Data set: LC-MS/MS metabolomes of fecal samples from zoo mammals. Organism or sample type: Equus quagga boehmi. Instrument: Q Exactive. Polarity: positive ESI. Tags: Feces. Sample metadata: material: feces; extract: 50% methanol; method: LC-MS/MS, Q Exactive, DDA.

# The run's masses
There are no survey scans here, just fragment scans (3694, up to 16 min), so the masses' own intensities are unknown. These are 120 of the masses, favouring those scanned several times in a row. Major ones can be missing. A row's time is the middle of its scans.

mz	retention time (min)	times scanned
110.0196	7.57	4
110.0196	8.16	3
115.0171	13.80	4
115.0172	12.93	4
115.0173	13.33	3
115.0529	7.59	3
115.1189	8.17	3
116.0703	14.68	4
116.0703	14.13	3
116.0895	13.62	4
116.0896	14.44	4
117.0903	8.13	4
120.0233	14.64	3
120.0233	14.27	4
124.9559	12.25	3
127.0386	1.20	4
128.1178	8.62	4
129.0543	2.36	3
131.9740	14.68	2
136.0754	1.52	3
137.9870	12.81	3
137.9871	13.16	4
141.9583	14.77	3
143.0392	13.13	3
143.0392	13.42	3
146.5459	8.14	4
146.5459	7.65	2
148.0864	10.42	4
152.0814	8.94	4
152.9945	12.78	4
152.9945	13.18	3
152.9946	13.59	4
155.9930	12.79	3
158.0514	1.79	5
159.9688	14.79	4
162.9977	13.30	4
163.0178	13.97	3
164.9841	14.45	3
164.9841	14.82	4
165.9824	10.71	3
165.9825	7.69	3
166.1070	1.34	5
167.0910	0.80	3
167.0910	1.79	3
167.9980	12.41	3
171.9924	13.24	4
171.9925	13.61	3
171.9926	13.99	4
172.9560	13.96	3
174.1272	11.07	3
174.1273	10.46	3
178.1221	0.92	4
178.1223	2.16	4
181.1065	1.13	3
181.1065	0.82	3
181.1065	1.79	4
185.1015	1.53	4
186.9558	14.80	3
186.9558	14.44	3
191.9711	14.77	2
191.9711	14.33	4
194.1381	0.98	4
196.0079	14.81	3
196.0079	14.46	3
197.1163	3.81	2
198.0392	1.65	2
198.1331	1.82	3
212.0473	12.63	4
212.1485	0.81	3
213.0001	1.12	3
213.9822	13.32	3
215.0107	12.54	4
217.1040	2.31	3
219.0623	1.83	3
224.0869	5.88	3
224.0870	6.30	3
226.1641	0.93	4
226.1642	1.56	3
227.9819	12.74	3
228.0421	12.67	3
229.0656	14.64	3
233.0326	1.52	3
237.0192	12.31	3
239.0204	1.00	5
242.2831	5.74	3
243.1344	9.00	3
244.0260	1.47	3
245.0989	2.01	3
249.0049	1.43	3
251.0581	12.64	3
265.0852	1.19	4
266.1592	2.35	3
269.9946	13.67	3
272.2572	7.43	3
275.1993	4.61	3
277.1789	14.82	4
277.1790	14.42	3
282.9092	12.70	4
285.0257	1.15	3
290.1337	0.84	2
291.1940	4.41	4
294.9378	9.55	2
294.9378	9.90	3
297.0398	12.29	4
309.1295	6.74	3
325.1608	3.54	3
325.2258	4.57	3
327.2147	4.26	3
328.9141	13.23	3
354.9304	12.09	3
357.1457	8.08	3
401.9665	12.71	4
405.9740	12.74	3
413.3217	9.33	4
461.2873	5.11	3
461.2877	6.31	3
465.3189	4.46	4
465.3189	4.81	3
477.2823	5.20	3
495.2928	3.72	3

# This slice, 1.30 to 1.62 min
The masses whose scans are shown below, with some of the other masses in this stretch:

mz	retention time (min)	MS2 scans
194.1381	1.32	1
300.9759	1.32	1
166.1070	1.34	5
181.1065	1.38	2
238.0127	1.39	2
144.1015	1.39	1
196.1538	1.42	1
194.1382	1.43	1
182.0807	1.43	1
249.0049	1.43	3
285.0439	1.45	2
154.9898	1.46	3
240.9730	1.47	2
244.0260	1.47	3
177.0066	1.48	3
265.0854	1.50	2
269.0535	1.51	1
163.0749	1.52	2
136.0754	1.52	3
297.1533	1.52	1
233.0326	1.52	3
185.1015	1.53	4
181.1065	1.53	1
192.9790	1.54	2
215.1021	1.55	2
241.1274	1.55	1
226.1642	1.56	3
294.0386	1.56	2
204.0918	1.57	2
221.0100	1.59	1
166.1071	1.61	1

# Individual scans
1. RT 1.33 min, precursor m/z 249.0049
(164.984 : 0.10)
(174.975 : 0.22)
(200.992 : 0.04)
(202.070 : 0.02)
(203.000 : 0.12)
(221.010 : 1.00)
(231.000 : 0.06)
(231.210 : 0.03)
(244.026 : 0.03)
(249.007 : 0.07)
Ranked ion formulas (unconfirmed): C11H6ClN2O3+, score 0.14. Precursor loses CO to 221.010, CH2O2 to 203.000.

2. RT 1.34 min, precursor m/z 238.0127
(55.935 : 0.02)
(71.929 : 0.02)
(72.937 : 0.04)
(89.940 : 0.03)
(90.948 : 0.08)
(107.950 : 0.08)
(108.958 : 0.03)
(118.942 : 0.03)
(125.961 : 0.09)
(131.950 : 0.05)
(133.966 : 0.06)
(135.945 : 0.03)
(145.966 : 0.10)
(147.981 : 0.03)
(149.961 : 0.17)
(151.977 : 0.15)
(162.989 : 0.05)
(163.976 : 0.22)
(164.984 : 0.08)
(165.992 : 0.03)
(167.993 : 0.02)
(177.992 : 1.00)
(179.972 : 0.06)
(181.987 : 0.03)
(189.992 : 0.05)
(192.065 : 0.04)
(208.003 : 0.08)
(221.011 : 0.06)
Reads as inorganic or metal-containing ion. (p = 0.80)

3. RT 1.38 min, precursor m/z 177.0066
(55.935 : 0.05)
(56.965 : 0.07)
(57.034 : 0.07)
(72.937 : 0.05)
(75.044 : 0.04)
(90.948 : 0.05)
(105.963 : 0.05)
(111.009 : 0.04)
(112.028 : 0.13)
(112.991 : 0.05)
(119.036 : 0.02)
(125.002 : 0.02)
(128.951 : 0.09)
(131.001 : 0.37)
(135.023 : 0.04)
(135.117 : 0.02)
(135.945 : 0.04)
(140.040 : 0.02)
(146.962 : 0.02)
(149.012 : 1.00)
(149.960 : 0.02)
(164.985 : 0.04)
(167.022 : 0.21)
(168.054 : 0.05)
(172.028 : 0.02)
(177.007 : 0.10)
Reads as metal adduct ion. (p = 0.84)

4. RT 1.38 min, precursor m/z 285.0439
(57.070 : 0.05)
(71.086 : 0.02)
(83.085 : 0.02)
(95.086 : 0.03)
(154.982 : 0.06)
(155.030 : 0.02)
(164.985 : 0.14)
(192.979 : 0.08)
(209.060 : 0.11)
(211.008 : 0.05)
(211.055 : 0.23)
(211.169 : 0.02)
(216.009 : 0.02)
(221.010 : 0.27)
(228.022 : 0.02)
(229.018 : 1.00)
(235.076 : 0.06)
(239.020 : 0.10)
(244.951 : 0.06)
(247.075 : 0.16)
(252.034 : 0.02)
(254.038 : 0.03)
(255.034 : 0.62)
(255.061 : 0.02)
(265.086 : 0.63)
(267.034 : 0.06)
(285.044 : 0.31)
Precursor loses CH2O to 255.034. By mass alone: 57.070 C4H9+.

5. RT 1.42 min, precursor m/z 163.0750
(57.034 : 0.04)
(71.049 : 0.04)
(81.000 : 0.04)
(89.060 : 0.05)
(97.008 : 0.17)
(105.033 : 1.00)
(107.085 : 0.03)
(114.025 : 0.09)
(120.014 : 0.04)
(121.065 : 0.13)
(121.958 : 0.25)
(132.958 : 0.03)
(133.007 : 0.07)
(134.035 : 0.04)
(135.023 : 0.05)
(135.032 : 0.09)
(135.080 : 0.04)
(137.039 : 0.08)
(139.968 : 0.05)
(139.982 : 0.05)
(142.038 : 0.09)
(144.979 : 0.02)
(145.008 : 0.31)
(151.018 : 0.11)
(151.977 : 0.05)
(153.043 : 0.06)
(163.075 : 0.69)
Ion formula probably C10H11O2+. (p = 0.86).
Ranked candidates for C10H10O2 [M+H]+: Benzoylacetone, CC(=O)CC(=O)c1ccccc1: 25% | Allyl benzoate, C=CCOC(=O)c1ccccc1: 10% | 3-methyl-2,4-benzodioxepine, CC1OC=c2ccccc2=CO1: 9% | other: 56%

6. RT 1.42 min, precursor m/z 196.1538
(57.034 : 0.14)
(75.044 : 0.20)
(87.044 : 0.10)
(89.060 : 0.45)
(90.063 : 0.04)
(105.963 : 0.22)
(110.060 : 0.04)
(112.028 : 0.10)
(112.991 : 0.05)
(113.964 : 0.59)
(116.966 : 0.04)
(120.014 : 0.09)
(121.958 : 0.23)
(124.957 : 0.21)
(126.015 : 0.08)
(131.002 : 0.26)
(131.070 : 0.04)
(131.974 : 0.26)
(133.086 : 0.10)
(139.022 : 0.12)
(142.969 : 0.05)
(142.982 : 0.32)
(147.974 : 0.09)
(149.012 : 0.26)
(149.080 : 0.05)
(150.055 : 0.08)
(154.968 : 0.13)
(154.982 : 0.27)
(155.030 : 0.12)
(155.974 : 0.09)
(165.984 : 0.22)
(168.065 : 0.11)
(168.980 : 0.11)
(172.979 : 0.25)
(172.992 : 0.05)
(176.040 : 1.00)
Ion formula probably C8H22NO4+. The call may need more than this one scan. Much of the strong signal is not assigned to this ion.

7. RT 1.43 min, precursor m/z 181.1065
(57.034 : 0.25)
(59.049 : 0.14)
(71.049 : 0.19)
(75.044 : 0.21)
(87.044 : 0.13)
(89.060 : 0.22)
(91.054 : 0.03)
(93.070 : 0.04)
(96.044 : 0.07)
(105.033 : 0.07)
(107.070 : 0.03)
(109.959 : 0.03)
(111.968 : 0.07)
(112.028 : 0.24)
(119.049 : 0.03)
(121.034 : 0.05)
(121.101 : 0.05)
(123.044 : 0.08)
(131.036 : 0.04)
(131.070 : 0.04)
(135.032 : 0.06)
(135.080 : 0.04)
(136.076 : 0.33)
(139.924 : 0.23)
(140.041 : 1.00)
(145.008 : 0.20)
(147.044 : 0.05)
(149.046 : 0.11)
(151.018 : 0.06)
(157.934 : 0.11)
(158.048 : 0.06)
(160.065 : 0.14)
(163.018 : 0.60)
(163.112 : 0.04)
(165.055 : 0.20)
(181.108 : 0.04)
C7H17O5+; most likely C7H16O5 as [M+H]+. No structure assigned. Much of the strong signal is not assigned to this ion.

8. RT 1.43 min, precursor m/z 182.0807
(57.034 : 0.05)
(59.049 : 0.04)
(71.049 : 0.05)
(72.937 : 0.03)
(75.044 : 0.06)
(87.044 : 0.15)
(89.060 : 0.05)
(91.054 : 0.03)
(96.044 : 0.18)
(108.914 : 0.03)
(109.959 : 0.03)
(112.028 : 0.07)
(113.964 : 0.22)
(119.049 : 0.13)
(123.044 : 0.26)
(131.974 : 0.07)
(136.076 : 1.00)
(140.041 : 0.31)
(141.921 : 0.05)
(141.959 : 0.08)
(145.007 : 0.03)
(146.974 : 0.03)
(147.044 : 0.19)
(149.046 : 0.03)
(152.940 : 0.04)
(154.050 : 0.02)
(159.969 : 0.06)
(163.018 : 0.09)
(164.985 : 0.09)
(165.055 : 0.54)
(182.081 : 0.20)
Precursor loses NH3 to 165.055, H2O + NH3 to 147.044, CH2O2 to 136.076. By mass alone: 136.076 C8H10NO+, 123.044 C7H7O2+, 96.044 C5H6NO+, 87.044 C4H7O2+, 75.044 C3H7O2+. Possible markers: 136.076 (tyrosine immonium).

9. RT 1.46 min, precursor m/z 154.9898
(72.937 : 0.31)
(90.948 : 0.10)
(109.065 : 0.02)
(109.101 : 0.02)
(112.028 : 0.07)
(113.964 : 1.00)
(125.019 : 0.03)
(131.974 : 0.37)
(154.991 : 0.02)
Reads as inorganic or metal-containing ion. (p = 0.80)

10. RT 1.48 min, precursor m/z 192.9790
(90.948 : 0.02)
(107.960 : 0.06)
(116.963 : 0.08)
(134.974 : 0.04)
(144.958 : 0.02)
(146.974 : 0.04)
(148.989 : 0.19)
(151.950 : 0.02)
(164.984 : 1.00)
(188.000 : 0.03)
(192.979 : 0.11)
Reads as inorganic or metal-containing ion. (p = 0.80)

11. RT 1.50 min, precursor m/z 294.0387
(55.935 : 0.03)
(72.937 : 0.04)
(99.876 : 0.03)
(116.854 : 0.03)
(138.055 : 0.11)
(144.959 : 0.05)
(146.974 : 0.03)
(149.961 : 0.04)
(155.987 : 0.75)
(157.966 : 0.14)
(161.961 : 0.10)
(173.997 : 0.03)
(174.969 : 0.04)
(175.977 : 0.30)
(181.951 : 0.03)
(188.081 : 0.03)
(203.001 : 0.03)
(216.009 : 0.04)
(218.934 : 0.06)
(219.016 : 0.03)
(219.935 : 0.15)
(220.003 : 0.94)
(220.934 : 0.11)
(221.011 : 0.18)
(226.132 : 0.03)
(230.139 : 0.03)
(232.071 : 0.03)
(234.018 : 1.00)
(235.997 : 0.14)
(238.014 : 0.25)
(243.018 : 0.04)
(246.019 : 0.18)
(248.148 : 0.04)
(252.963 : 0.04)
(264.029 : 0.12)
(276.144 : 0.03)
Probably not a sample metabolite as such: iron adduct ion, FeC9H18O7+. A better scan would help confirm this. (p = 0.81)

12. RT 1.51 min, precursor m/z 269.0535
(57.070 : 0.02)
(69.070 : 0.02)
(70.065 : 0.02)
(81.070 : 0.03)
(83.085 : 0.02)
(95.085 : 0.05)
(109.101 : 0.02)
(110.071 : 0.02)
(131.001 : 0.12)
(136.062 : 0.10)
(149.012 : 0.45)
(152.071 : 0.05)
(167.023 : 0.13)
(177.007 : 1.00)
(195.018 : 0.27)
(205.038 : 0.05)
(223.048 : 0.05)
Reads as metal adduct ion. (p = 0.77)

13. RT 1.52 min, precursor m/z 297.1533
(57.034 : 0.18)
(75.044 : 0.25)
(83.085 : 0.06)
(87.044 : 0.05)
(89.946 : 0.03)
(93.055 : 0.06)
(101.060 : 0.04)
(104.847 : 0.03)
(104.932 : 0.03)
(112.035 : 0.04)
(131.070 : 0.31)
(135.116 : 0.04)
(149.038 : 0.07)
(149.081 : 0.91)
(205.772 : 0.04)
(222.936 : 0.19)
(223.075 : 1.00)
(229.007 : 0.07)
Ion formula probably C12H25O8+. (p = 0.85)

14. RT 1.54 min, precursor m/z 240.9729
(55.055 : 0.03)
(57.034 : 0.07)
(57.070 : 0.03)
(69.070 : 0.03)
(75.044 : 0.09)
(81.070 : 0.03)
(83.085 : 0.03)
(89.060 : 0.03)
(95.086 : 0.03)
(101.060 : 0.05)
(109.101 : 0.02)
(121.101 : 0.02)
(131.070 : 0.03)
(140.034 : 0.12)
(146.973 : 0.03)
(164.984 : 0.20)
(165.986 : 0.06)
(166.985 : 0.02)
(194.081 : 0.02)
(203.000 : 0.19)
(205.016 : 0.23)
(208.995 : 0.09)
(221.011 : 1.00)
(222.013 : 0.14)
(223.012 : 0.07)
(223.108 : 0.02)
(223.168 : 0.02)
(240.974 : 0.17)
By mass alone: 57.034 C3H5O+.

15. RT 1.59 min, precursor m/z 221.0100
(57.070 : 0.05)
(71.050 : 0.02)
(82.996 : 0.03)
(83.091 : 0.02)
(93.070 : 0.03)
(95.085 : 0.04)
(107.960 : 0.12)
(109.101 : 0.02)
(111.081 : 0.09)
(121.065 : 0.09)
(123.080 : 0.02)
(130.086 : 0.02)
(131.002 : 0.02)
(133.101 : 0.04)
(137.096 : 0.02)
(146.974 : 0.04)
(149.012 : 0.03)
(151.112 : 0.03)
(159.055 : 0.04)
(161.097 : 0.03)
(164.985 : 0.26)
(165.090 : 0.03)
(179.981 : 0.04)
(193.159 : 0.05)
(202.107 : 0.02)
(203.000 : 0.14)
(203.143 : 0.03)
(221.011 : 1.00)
Probably not a sample metabolite as such: iron adduct ion, FeC6H13O5+. (p = 0.71)

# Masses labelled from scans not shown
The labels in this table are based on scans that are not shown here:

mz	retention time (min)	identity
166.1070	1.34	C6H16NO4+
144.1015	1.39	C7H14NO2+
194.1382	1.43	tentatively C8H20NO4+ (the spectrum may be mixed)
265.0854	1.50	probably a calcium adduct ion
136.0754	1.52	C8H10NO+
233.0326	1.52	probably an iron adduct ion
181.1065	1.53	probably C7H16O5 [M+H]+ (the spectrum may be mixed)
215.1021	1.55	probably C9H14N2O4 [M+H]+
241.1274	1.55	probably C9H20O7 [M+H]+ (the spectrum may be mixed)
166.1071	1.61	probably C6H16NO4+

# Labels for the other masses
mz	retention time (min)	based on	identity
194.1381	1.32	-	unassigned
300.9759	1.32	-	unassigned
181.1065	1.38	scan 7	probably C7H16O5 [M+H]+ (the spectrum may be mixed)
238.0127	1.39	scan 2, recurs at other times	probably an inorganic or metal-containing ion (perhaps background, or a peak's tail)
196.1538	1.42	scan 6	tentatively C8H22NO4+ (the spectrum may be mixed)
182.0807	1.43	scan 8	unassigned
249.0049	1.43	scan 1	unassigned
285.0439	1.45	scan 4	unassigned
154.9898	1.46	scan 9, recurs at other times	probably an inorganic or metal-containing ion (perhaps background, or a peak's tail)
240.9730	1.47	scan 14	unassigned
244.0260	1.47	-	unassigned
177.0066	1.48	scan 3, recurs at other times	probably a metal adduct ion (perhaps background, or a peak's tail)
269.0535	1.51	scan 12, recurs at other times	probably a metal adduct ion (perhaps background, or a peak's tail)
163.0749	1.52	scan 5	tentatively C10H11O2+
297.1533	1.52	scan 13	tentatively C12H25O8+
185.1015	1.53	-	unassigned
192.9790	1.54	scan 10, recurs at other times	probably an inorganic or metal-containing ion (perhaps background, or a peak's tail)
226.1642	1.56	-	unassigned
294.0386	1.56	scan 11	probably an iron adduct ion
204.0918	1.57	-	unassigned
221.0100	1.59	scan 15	probably an iron adduct ion